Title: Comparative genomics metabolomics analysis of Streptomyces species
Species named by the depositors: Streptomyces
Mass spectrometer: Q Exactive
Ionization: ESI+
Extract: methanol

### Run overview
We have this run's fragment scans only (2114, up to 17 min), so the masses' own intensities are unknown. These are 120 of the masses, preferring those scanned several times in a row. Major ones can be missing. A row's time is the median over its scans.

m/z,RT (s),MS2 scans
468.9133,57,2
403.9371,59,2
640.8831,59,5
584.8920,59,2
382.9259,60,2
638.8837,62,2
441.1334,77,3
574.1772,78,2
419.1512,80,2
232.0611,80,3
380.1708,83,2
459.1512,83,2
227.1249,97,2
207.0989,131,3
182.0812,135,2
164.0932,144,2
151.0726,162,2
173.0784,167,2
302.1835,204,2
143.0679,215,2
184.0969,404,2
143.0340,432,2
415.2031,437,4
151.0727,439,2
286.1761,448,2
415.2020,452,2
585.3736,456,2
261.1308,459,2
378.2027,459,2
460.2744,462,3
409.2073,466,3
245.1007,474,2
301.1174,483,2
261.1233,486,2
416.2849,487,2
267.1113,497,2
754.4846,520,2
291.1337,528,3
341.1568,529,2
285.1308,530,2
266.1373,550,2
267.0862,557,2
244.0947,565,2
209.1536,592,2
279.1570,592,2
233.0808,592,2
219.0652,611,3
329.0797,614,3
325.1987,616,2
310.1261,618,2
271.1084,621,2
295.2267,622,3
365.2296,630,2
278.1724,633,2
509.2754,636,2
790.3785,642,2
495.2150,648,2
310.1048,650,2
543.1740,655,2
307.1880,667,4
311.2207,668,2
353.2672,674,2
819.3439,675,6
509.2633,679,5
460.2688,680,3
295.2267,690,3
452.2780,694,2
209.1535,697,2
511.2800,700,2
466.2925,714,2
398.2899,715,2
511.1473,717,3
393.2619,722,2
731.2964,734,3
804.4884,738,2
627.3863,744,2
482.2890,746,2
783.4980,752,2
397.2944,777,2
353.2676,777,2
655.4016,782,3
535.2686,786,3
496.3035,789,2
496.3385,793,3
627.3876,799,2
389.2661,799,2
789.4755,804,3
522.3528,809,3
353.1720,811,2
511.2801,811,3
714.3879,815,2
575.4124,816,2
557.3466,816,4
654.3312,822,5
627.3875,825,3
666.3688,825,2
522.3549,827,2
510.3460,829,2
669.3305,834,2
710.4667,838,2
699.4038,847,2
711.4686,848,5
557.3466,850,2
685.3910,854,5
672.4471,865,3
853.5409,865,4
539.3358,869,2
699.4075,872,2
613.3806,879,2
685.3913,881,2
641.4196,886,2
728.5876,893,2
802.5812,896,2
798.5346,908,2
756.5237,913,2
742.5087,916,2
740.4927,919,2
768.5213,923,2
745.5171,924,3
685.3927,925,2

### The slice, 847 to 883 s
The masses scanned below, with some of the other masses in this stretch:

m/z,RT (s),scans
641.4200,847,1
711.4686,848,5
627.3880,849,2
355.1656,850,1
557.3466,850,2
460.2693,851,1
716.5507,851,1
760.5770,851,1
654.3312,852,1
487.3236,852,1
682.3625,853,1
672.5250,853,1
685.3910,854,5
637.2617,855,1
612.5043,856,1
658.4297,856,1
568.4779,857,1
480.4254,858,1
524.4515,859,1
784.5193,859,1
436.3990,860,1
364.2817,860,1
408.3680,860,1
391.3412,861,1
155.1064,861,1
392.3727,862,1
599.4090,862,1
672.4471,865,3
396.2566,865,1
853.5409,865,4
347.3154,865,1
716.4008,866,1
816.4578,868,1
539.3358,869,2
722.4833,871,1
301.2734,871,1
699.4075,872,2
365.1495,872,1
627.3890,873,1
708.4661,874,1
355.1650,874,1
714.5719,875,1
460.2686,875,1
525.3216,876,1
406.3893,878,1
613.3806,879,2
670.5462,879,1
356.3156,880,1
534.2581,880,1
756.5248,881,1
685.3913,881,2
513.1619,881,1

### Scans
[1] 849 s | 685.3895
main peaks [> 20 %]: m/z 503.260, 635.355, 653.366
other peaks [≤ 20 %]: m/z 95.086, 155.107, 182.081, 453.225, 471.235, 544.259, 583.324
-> Ion formula probably C37H58NaO10+. This scan alone may not settle the call. Estimated probability 0.55.
Peak assignments: m/z 95.086 C7H11+; m/z 155.107 C9H15O2+; m/z 453.225 C25H34NaO6+; m/z 471.235 C25H36NaO7+; m/z 583.324 C32H48NaO8+; m/z 653.366 C36H54NaO9+

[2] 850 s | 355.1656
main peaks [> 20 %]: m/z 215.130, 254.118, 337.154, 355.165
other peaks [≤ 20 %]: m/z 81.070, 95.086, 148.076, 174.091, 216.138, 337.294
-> [M+H]+ of C20H22N2O4; best candidate, uncertain: Asperorydine H, CNc1cccc2c1C(=O)C1C3C(O)=C(C(C)=O)C(=O)N3C(C)(C)C1C2. Estimated probability 0.58.
Peak assignments: m/z 81.070 C6H9+; m/z 95.086 C7H11+; m/z 148.076 C9H10NO+; m/z 174.091 C11H12NO+; m/z 215.130 C14H17NO+•; m/z 216.138 C14H18NO+; m/z 254.118 C16H16NO2+; m/z 337.154 C20H21N2O3+; m/z 355.165 C20H23N2O4+ precursor
Structure candidates for C20H22N2O4 [M+H]+, most likely first: Asperorydine H, CNc1cccc2c1C(=O)C1C3C(O)=C(C(C)=O)C(=O)N3C(C)(C)C1C2, p=0.58; not listed, p=0.42

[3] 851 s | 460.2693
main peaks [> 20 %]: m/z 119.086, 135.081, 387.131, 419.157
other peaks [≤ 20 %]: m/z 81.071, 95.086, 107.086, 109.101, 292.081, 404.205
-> Likely formula C25H35N5O2 ([M+Na]+, ion C25H35N5NaO2+). This scan alone may not settle the call. Estimated probability 0.76.
Peak assignments: m/z 81.071 C6H9+; m/z 95.086 C7H11+; m/z 107.086 C8H11+; m/z 109.101 C8H13+; m/z 119.086 C9H11+; m/z 135.081 C9H11O+; m/z 292.081 C13H11N5NaO2+
Structure candidates for C25H35N5O2 [M+Na]+, most likely first: N=C(N)c1ccc(OCCCC2CCN(CCCOc3ccc(C(=N)N)cc3)CC2)cc1, p=0.12; not listed, p=0.88

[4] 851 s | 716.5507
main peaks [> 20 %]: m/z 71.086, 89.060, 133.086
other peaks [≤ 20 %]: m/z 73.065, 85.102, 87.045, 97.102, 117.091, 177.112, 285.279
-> Tentatively CCCCCCCCCCCCCCOCCOCCOCCOCCOCCOCCOCCOCCOCCOCCOCCO or a related isomer (C36H74O12, [M+NH4]+). Estimated probability 0.55.
Peak assignments: m/z 71.086 C5H11+; m/z 73.065 C4H9O+; m/z 85.102 C6H13+; m/z 87.045 C4H7O2+; m/z 89.060 C4H9O2+; m/z 97.102 C7H13+; m/z 117.091 C6H13O2+; m/z 133.086 C6H13O3+; m/z 177.112 C8H17O4+; m/z 285.279 C18H37O2+

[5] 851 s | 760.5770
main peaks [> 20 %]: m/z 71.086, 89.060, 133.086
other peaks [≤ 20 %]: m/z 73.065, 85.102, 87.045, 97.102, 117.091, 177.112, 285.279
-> Tentatively CCCCCCCCCCCCCCOCCOCCOCCOCCOCCOCCOCCOCCOCCOCCOCCOCCO or a related isomer (C38H78O13, [M+NH4]+). Estimated probability 0.52.
Peak assignments: m/z 71.086 C5H11+; m/z 73.065 C4H9O+; m/z 85.102 C6H13+; m/z 87.045 C4H7O2+; m/z 89.060 C4H9O2+; m/z 97.102 C7H13+; m/z 117.091 C6H13O2+; m/z 133.086 C6H13O3+; m/z 177.112 C8H17O4+; m/z 285.279 C18H37O2+

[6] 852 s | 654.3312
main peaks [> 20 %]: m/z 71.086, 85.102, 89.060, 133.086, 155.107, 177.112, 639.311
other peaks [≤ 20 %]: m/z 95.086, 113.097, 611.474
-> Ion formula probably C33H54NO8P2+. This scan alone may not settle the call. Estimated probability 0.73.
Peak assignments: m/z 71.086 C5H11+; m/z 85.102 C6H13+; m/z 95.086 C7H11+; m/z 113.097 C7H13O+; m/z 155.107 C9H15O2+; m/z 639.311 C32H51NO8P2+•

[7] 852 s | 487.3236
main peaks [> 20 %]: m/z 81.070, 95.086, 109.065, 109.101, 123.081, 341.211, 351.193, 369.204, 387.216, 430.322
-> By mass alone: 123.081 C8H11O+, 109.101 C8H13+, 109.065 C7H9O+, 95.086 C7H11+, 81.070 C6H9+. Formula: undetermined. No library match.

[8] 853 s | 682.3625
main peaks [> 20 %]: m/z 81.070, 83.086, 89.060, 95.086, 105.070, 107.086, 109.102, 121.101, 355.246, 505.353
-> By mass alone: 121.101 C9H13+, 109.102 C8H13+, 107.086 C8H11+, 105.070 C8H9+, 95.086 C7H11+, 89.060 C4H9O2+, 83.086 C6H11+, 81.070 C6H9+. Often a marker: 89.060 (polyethylene glycol unit); isomers are possible. Tentative formulas, best first: C35H56NO10S+ 0.40. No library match.

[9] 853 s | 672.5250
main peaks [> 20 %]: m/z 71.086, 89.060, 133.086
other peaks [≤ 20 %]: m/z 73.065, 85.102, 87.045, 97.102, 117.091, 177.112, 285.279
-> Tentatively CCCCCCCCCCCCCCOCCOCCOCCOCCOCCOCCOCCOCCOCCOCCO or a related isomer (C34H70O11, [M+NH4]+). Estimated probability 0.58. Class: Organooxygen compounds.
Peak assignments: m/z 71.086 C5H11+; m/z 73.065 C4H9O+; m/z 85.102 C6H13+; m/z 87.045 C4H7O2+; m/z 89.060 C4H9O2+; m/z 97.102 C7H13+; m/z 117.091 C6H13O2+; m/z 133.086 C6H13O3+; m/z 177.112 C8H17O4+; m/z 285.279 C18H37O2+

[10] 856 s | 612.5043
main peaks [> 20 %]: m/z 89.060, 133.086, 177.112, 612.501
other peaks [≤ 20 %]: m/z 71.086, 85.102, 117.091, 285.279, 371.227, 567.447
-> Tentatively CCCCCCCCCCCCCCCCOCCOCCOCCOCCOCCOCCOCCOCCO or a related isomer (C32H66O9, [M+NH4]+). Estimated probability 0.52.
Peak assignments: m/z 71.086 C5H11+; m/z 85.102 C6H13+; m/z 117.091 C6H13O2+; m/z 285.279 C18H37O2+; m/z 371.227 C16H35O9+; m/z 567.447 C30H63O9+; m/z 612.501 C32H70NO9+ precursor
Structure candidates for C32H66O9 [M+NH4]+, most likely first: CCCCCCCCCCCCCCCCOCCOCCOCCOCCOCCOCCOCCOCCO, p=0.39; not listed, p=0.61

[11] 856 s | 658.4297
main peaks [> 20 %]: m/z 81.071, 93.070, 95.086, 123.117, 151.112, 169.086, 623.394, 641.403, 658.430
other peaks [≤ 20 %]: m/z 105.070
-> Ion formula probably C38H60NO8+. Estimated probability 0.63.
Peak assignments: m/z 81.071 C6H9+; m/z 93.070 C7H9+; m/z 95.086 C7H11+; m/z 105.070 C8H9+; m/z 123.117 C9H15+; m/z 151.112 C10H15O+; m/z 169.086 C9H13O3+; m/z 623.394 C38H55O7+; m/z 658.430 C38H60NO8+ precursor

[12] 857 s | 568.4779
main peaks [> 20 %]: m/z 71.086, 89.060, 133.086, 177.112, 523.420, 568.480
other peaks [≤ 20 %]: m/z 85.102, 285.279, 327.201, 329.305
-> Tentatively CCCCCCCCCCCCCCCCOCCOCCOCCOCCOCCOCCOCCO or a related isomer (C30H62O8, [M+NH4]+). Estimated probability 0.62. Class: Organooxygen compounds. This scan alone may not settle the call.
Peak assignments: m/z 71.086 C5H11+; m/z 85.102 C6H13+; m/z 285.279 C18H37O2+; m/z 327.201 C14H31O8+; m/z 523.420 C28H59O8+; m/z 568.480 C30H66NO8+ precursor

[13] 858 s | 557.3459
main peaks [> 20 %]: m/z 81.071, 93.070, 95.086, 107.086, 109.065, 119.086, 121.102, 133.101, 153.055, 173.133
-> Likely formula C33H48O7 ([M+H]+, ion C33H49O7+). Estimated probability 0.80.
Peak assignments: m/z 81.071 C6H9+; m/z 93.070 C7H9+; m/z 95.086 C7H11+; m/z 107.086 C8H11+; m/z 109.065 C7H9O+; m/z 119.086 C9H11+; m/z 121.102 C9H13+; m/z 133.101 C10H13+; m/z 153.055 C8H9O3+; m/z 173.133 C13H17+
Structure candidates for C33H48O7 [M+H]+, most likely first: Kazusamycin, CCC(C=CC1OC(=O)C=CC1C)=CC(C)CC=CC(C)=CC(CO)C(=O)C(C)C(O)C(C)CC(C)=CC(=O)O, p=0.10; not listed, p=0.90

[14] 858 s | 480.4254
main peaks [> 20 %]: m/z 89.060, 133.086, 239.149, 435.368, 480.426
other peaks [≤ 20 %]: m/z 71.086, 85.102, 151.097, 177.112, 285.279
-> Tentatively 2-[2-[2-[2-(2-hexadecoxyethoxy)ethoxy]ethoxy]ethoxy]ethanol, CCCCCCCCCCCCCCCCOCCOCCOCCOCCOCCO or a related isomer (C26H54O6, [M+NH4]+). Estimated probability 0.56.
Peak assignments: m/z 71.086 C5H11+; m/z 85.102 C6H13+; m/z 151.097 C6H15O4+; m/z 239.149 C10H23O6+; m/z 435.368 C24H51O6+; m/z 480.426 C26H58NO6+ precursor

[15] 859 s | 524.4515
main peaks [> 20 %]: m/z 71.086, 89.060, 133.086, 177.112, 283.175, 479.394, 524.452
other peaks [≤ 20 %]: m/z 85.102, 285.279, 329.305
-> Likely formula C28H58O7 ([M+NH4]+, ion C28H62NO7+). Estimated probability 0.85.
Peak assignments: m/z 71.086 C5H11+; m/z 85.102 C6H13+; m/z 283.175 C12H27O7+; m/z 285.279 C18H37O2+; m/z 479.394 C26H55O7+; m/z 524.452 C28H62NO7+ precursor
Structure candidates for C28H58O7 [M+NH4]+, most likely first: CCCCCCCCCCCCCCCCOCCOCCOCCOCCOCCOCCO, p=0.50; not listed, p=0.50

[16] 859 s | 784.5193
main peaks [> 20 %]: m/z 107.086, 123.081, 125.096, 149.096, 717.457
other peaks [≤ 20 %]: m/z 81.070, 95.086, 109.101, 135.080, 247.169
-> Tentatively COC1CC(CC2CCC(C)C(C(C)C(=O)O)O2)OC2(OC(C)(C3CCC(C)(C4OC(C5OC(O)(COC(C)=O)C(C)CC5C)CC4C)O3)CC2C)C1C or a related isomer (C42H70O12, [M+NH4]+). Estimated probability 0.52.
Peak assignments: m/z 81.070 C6H9+; m/z 95.086 C7H11+; m/z 107.086 C8H11+; m/z 109.101 C8H13+; m/z 123.081 C8H11O+; m/z 125.096 C8H13O+; m/z 135.080 C9H11O+; m/z 149.096 C10H13O+; m/z 247.169 C16H23O2+; m/z 717.457 C41H65O10+
Structure candidates for C42H70O12 [M+NH4]+, most likely first: COC1CC(CC2CCC(C)C(C(C)C(=O)O)O2)OC2(OC(C)(C3CCC(C)(C4OC(C5OC(O)(COC(C)=O)C(C)CC5C)CC4C)O3)CC2C)C1C, p=0.39; not listed, p=0.61

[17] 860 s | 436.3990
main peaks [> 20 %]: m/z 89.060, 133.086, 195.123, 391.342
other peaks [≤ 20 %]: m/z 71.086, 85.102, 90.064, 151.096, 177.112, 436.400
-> Tentatively 2-[2-[2-(2-hexadecoxyethoxy)ethoxy]ethoxy]ethanol, CCCCCCCCCCCCCCCCOCCOCCOCCOCCO or a related isomer (C24H50O5, [M+NH4]+). Estimated probability 0.60.
Peak assignments: m/z 71.086 C5H11+; m/z 85.102 C6H13+; m/z 151.096 C6H15O4+; m/z 195.123 C8H19O5+; m/z 391.342 C22H47O5+; m/z 436.400 C24H54NO5+ precursor

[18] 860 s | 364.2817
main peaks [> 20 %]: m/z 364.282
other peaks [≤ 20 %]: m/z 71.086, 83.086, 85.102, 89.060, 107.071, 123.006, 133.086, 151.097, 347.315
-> Tentatively 4-(hexadecylamino)-4-oxobutanoic acid, CCCCCCCCCCCCCCCCNC(=O)CCC(=O)O or a related isomer (C20H39NO3, [M+Na]+). This ion alone may not settle the call. Estimated probability 0.53.
Peak assignments: m/z 71.086 C5H11+; m/z 85.102 C6H13+; m/z 107.071 C4H11O3+; m/z 123.006 C4H4NaO3+; m/z 364.282 C20H39NNaO3+ precursor

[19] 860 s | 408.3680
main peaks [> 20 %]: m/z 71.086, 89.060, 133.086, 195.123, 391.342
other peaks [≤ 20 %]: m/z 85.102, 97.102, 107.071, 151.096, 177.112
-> Tentatively 2-[2-[2-(2-tetradecoxyethoxy)ethoxy]ethoxy]ethanol, CCCCCCCCCCCCCCOCCOCCOCCOCCO or a related isomer (C22H46O5, [M+NH4]+). Estimated probability 0.68.
Peak assignments: m/z 71.086 C5H11+; m/z 85.102 C6H13+; m/z 107.071 C4H11O3+; m/z 151.096 C6H15O4+; m/z 195.123 C8H19O5+; m/z 391.342 C22H47O5+

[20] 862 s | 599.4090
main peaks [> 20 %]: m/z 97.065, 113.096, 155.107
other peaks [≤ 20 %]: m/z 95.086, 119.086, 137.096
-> Ion formula probably C40H55O4+. Estimated probability 0.67.
Peak assignments: m/z 95.086 C7H11+; m/z 97.065 C6H9O+; m/z 113.096 C7H13O+; m/z 155.107 C9H15O2+

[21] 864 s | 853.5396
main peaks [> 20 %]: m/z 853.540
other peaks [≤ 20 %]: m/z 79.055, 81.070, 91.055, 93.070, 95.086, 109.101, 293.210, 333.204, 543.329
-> By mass alone: 109.101 C8H13+, 95.086 C7H11+, 93.070 C7H9+, 91.055 C7H7+, 81.070 C6H9+, 79.055 C6H7+. Often a marker: 91.055 (benzyl or tropylium); isomers are possible. Formula: undetermined. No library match.

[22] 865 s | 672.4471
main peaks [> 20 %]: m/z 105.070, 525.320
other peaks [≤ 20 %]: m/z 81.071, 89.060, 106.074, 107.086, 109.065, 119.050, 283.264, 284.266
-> By mass alone: 109.065 C7H9O+, 107.086 C8H11+, 105.070 C8H9+, 89.060 C4H9O2+, 81.071 C6H9+. Formula: undetermined. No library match.

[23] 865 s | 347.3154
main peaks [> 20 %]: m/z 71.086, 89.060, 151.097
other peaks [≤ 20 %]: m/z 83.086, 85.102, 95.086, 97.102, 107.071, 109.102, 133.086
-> [M+H]+ of C20H42O4; probably 2-[2-(2-tetradecoxyethoxy)ethoxy]ethanol, CCCCCCCCCCCCCCOCCOCCOCCO or a near isomer. Estimated probability 0.71.
Peak assignments: m/z 71.086 C5H11+; m/z 83.086 C6H11+; m/z 85.102 C6H13+; m/z 95.086 C7H11+; m/z 107.071 C4H11O3+; m/z 109.102 C8H13+; m/z 151.097 C6H15O4+

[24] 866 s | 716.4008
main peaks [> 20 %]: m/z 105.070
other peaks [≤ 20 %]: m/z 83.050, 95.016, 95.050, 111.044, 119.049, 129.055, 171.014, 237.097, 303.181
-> Tentative formulas, best first: C39H58NO11+ 0.65. Assuming C39H58NO11+: fragment formulas: 303.181 C15H27O6+, 237.097 C9H17O7+, 129.055 C6H9O3+, 119.049 C8H7O+, 111.044 C6H7O2+, 105.070 C8H9+, 95.050 C6H7O+, 83.050 C5H7O+. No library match.

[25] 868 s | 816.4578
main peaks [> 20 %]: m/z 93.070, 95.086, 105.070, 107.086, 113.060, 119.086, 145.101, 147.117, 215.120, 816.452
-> By mass alone: 147.117 C11H15+, 145.101 C11H13+, 119.086 C9H11+, 113.060 C6H9O2+, 107.086 C8H11+, 105.070 C8H9+, 95.086 C7H11+, 93.070 C7H9+. Formula: undetermined. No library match.

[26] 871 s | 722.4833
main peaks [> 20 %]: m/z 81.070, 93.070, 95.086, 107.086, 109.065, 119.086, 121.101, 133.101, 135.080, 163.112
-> Ion formula probably C40H68NO10+. This ion alone may not settle the call. Estimated probability 0.66.
Peak assignments: m/z 81.070 C6H9+; m/z 93.070 C7H9+; m/z 95.086 C7H11+; m/z 107.086 C8H11+; m/z 109.065 C7H9O+; m/z 119.086 C9H11+; m/z 121.101 C9H13+; m/z 133.101 C10H13+; m/z 135.080 C9H11O+; m/z 163.112 C11H15O+

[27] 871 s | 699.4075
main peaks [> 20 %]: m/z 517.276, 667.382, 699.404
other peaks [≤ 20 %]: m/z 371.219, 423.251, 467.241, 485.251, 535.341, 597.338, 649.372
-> Likely formula C38H60O10 ([M+Na]+, ion C38H60NaO10+). Estimated probability 0.80.
Peak assignments: m/z 423.251 C25H36NaO4+; m/z 467.241 C26H36NaO6+; m/z 485.251 C26H38NaO7+; m/z 535.341 C32H48NaO5+; m/z 667.382 C37H56NaO9+; m/z 699.404 C38H60NaO10+ precursor

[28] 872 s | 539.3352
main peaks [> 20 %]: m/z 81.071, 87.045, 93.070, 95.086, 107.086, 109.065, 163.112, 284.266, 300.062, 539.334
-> Likely formula C31H48O6 ([M+Na]+, ion C31H48NaO6+). Estimated probability 0.76.
Peak assignments: m/z 81.071 C6H9+; m/z 87.045 C4H7O2+; m/z 93.070 C7H9+; m/z 95.086 C7H11+; m/z 107.086 C8H11+; m/z 109.065 C7H9O+; m/z 163.112 C11H15O+; m/z 300.062 C14H13NaO6+•; m/z 539.334 C31H48NaO6+ precursor

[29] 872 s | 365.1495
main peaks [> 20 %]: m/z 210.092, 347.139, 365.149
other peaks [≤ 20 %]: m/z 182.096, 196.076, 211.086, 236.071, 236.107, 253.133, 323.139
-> Likely formula C21H20N2O4 ([M+H]+, ion C21H21N2O4+). Estimated probability 0.88.
Peak assignments: m/z 182.096 C13H12N+; m/z 196.076 C13H10NO+; m/z 210.092 C14H12NO+; m/z 211.086 C13H11N2O+; m/z 236.071 C15H10NO2+; m/z 236.107 C16H14NO+; m/z 347.139 C21H19N2O3+; m/z 365.149 C21H21N2O4+ precursor

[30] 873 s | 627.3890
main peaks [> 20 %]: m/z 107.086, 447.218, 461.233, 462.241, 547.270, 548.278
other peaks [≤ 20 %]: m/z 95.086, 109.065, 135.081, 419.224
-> By mass alone: 135.081 C9H11O+, 109.065 C7H9O+, 107.086 C8H11+, 95.086 C7H11+. Formula: undetermined. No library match.

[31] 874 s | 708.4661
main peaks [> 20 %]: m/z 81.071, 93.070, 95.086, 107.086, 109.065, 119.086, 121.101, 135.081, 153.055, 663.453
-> By mass alone: 153.055 C8H9O3+, 135.081 C9H11O+, 121.101 C9H13+, 119.086 C9H11+, 109.065 C7H9O+, 107.086 C8H11+, 95.086 C7H11+, 93.070 C7H9+, 81.071 C6H9+. Formula: undetermined. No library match. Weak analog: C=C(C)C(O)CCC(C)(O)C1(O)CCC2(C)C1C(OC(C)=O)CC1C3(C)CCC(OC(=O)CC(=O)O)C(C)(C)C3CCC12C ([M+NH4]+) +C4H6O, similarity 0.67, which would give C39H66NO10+.

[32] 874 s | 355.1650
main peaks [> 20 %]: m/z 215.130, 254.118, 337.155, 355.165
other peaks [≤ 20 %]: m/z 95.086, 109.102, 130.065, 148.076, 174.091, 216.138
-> [M+H]+ of C20H22N2O4; best candidate, uncertain: Asperorydine H, CNc1cccc2c1C(=O)C1C3C(O)=C(C(C)=O)C(=O)N3C(C)(C)C1C2. Estimated probability 0.62.
Peak assignments: m/z 95.086 C7H11+; m/z 109.102 C8H13+; m/z 130.065 C9H8N+; m/z 148.076 C9H10NO+; m/z 174.091 C11H12NO+; m/z 215.130 C14H17NO+•; m/z 216.138 C14H18NO+; m/z 254.118 C16H16NO2+; m/z 337.155 C20H21N2O3+; m/z 355.165 C20H23N2O4+ precursor
Structure candidates for C20H22N2O4 [M+H]+, most likely first: Asperorydine H, CNc1cccc2c1C(=O)C1C3C(O)=C(C(C)=O)C(=O)N3C(C)(C)C1C2, p=0.62; not listed, p=0.38

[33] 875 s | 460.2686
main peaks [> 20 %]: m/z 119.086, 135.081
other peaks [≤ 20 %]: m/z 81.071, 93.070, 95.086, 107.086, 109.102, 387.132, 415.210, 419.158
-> By mass alone: 135.081 C9H11O+, 119.086 C9H11+, 109.102 C8H13+, 107.086 C8H11+, 95.086 C7H11+. Tentative formulas, best first: C26H38NO6+ 0.39. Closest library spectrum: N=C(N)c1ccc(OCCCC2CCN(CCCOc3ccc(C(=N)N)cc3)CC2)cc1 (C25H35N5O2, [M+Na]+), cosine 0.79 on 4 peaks; too weak to name it.

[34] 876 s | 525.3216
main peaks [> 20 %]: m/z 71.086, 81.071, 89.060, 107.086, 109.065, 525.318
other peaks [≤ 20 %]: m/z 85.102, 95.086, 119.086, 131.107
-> Tentative formulas, best first: C32H45O6+ 0.70. Assuming C32H45O6+: assigned ions: 131.107 C7H15O2+, 119.086 C9H11+, 109.065 C7H9O+, 107.086 C8H11+, 95.086 C7H11+, 85.102 C6H13+, 81.071 C6H9+, 71.086 C5H11+. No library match.

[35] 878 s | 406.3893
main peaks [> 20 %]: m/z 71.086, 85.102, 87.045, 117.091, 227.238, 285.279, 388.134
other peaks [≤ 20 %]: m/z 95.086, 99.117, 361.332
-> Neutral losses: C2H7N to 361.332. By mass alone: 117.091 C6H13O2+, 99.117 C7H15+, 95.086 C7H11+, 87.045 C4H7O2+, 85.102 C6H13+, 71.086 C5H11+. Formula: undetermined. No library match.

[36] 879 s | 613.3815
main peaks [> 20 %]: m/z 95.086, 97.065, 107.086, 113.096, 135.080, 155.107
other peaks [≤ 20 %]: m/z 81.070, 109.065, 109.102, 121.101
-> By mass alone: 155.107 C9H15O2+, 135.080 C9H11O+, 121.101 C9H13+, 113.096 C7H13O+, 109.102 C8H13+, 109.065 C7H9O+, 107.086 C8H11+, 97.065 C6H9O+, 95.086 C7H11+, 81.070 C6H9+. Formula: undetermined. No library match.

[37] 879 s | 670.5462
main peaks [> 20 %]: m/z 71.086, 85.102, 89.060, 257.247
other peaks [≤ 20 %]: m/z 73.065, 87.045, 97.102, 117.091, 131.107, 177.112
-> Tentatively CCCCCCCCCCCCCCOCC(C)OCC(C)OCC(C)OCCOCCOCCOCCOCCOCCO or a related isomer (C35H72O10, [M+NH4]+). Estimated probability 0.51. Class: Organooxygen compounds.
Peak assignments: m/z 71.086 C5H11+; m/z 73.065 C4H9O+; m/z 85.102 C6H13+; m/z 87.045 C4H7O2+; m/z 97.102 C7H13+; m/z 117.091 C6H13O2+; m/z 131.107 C7H15O2+; m/z 257.247 C16H33O2+

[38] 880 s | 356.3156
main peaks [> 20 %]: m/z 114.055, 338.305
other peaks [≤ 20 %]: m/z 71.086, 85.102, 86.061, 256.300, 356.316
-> Tentatively 4-[hexadecyl(methyl)amino]-4-oxobutanoic acid, CCCCCCCCCCCCCCCCN(C)C(=O)CCC(=O)O or a related isomer (C21H41NO3, [M+H]+). Estimated probability 0.68.
Peak assignments: m/z 71.086 C5H11+; m/z 85.102 C6H13+; m/z 86.061 C4H8NO+; m/z 114.055 C5H8NO2+; m/z 256.300 C17H38N+; m/z 338.305 C21H40NO2+; m/z 356.316 C21H42NO3+ precursor

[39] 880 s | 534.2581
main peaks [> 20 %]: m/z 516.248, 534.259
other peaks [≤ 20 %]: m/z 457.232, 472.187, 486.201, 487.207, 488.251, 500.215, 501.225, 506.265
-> Neutral losses: H2O to 516.248. Tentative formulas, best first: C28H37N3NaO6+ 0.10. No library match.

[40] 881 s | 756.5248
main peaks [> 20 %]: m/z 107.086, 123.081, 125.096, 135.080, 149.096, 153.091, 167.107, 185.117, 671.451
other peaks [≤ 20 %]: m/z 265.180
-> Likely formula C41H70O11 ([M+NH4]+, ion C41H74NO11+). Estimated probability 1.00.
Peak assignments: m/z 107.086 C8H11+; m/z 123.081 C8H11O+; m/z 125.096 C8H13O+; m/z 135.080 C9H11O+; m/z 149.096 C10H13O+; m/z 153.091 C9H13O2+; m/z 167.107 C10H15O2+; m/z 185.117 C10H17O3+; m/z 265.180 C16H25O3+; m/z 671.451 C40H63O8+
Structure candidates for C41H70O11 [M+NH4]+, most likely first: COC1CC(CC2CCC(C)C(C(C)C(=O)O)O2)OC2(OC(C)(C3CCC(C)(C4OC(C5OC(CO)(OC)C(C)CC5C)CC4C)O3)CC2C)C1C, p=0.08; COCC1(O)OC(C2CC(C)C(C3(C)CCC(C4(C)CC(C)C5(OC(CC6CCC(C)C(C(C)C(=O)O)O6)CC(OC)C5C)O4)O3)O2)C(C)CC1C, p=0.04; COC(=O)C(C)C1OC(CC2CC(OC)C(C)C3(O2)OC(C)(C2CCC(C)(C4OC(C5OC(O)(CO)C(C)CC5C)CC4C)O2)CC3C)CCC1C (in silico), p=0.04; COC1CC(CC(O)CCC(C)C=C(C)C(=O)O)OC2(OC(C)(C3CCC(C)(C4OC(C5OC(OC)(OC)C(C)CC5C)CC4C)O3)CC2C)C1C, p=0.04; not listed, p=0.80

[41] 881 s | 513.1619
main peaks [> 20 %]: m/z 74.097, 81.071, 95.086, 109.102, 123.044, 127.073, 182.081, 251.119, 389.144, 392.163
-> Ion formula probably C27H26N2NaO7+. This ion alone may not settle the call. Estimated probability 0.58.
Peak assignments: m/z 74.097 C4H12N+; m/z 81.071 C6H9+; m/z 95.086 C7H11+; m/z 109.102 C8H13+; m/z 123.044 C7H7O2+; m/z 127.073 C5H12NaO2+; m/z 182.081 C9H12NO3+; m/z 251.119 C16H15N2O+; m/z 392.163 C25H23NNaO2+

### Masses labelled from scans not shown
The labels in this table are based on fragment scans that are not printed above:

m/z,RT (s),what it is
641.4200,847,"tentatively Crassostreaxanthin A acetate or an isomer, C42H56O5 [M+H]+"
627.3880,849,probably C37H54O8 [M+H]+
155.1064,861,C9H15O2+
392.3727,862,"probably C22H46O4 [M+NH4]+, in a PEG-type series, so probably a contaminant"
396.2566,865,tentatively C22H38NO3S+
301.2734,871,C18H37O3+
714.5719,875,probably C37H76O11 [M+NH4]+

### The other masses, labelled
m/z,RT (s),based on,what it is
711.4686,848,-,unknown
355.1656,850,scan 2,"tentatively Asperorydine H, C20H22N2O4 [M+H]+"
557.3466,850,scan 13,probably C33H48O7 [M+H]+
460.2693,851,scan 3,probably C25H35N5O2 [M+Na]+
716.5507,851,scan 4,"tentatively CCCCCCCCCCCCCCOCCOCCOCCOCCOCCOCCOCCOCCOCCOCCOCCO or an isomer, C36H74O12 [M+NH4]+, usually a lab contaminant"
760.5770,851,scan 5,"tentatively CCCCCCCCCCCCCCOCCOCCOCCOCCOCCOCCOCCOCCOCCOCCOCCOCCO or an isomer, C38H78O13 [M+NH4]+, usually a lab contaminant"
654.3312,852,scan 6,tentatively C33H54NO8P2+
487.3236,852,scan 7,unknown
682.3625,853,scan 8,unknown
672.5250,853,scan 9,"tentatively CCCCCCCCCCCCCCOCCOCCOCCOCCOCCOCCOCCOCCOCCOCCO or an isomer, C34H70O11 [M+NH4]+, usually a lab contaminant"
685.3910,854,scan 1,tentatively C37H58NaO10+
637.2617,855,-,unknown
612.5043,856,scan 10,"tentatively CCCCCCCCCCCCCCCCOCCOCCOCCOCCOCCOCCOCCOCCO or an isomer, C32H66O9 [M+NH4]+, usually a lab contaminant"
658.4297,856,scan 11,tentatively C38H60NO8+
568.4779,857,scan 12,"tentatively CCCCCCCCCCCCCCCCOCCOCCOCCOCCOCCOCCOCCO or an isomer, C30H62O8 [M+NH4]+, usually a lab contaminant"
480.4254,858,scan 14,"tentatively 2-[2-[2-[2-(2-hexadecoxyethoxy)ethoxy]ethoxy]ethoxy]ethanol or an isomer, C26H54O6 [M+NH4]+, usually a lab contaminant"
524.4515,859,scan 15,"probably C28H58O7 [M+NH4]+, in a PEG-type series, so probably a contaminant"
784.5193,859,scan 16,"tentatively COC1CC(CC2CCC(C)C(C(C)C(=O)O)O2)OC2(OC(C)(C3CCC(C)(C4OC(C5OC(O)(COC(C)=O)C(C)CC5C)CC4C)O3)CC2C)C1C or an isomer, C42H70O12 [M+NH4]+"
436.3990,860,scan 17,"tentatively 2-[2-[2-(2-hexadecoxyethoxy)ethoxy]ethoxy]ethanol or an isomer, C24H50O5 [M+NH4]+, usually a lab contaminant"
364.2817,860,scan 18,"tentatively 4-(hexadecylamino)-4-oxobutanoic acid or an isomer, C20H39NO3 [M+Na]+"
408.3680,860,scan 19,"tentatively 2-[2-[2-(2-tetradecoxyethoxy)ethoxy]ethoxy]ethanol or an isomer, C22H46O5 [M+NH4]+, usually a lab contaminant"
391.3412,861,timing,"probably [M+H]+ of the molecule that gives 408.3680 (C22H46O5), usually a lab contaminant"
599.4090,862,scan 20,tentatively C40H55O4+
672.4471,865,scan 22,unknown
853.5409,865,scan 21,unknown
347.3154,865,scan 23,"likely 2-[2-(2-tetradecoxyethoxy)ethoxy]ethanol or an isomer, C20H42O4 [M+H]+, usually a lab contaminant"
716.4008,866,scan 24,unknown
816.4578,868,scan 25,unknown
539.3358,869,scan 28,probably C31H48O6 [M+Na]+
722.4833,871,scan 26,tentatively C40H68NO10+
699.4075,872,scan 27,probably C38H60O10 [M+Na]+
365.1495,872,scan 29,probably C21H20N2O4 [M+H]+
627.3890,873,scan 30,unknown
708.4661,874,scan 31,unknown
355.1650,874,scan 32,"tentatively Asperorydine H, C20H22N2O4 [M+H]+"
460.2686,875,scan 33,unknown
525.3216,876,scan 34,unknown
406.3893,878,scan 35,unknown
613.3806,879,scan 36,unknown
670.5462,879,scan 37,"tentatively CCCCCCCCCCCCCCOCC(C)OCC(C)OCC(C)OCCOCCOCCOCCOCCOCCO or an isomer, C35H72O10 [M+NH4]+, usually a lab contaminant"
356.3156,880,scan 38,"tentatively 4-[hexadecyl(methyl)amino]-4-oxobutanoic acid or an isomer, C21H41NO3 [M+H]+"
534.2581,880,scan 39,unknown
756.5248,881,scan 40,probably C41H70O11 [M+NH4]+
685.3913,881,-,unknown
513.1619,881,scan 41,tentatively C27H26N2NaO7+

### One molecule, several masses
- At 860 s, 2 masses probably come from one molecule, tentatively 2-[2-[2-(2-tetradecoxyethoxy)ethoxy]ethoxy]ethanol or an isomer (C22H46O5), usually a lab contaminant: 408.3680 [M+NH4]+ and 391.3412 [M+H]+.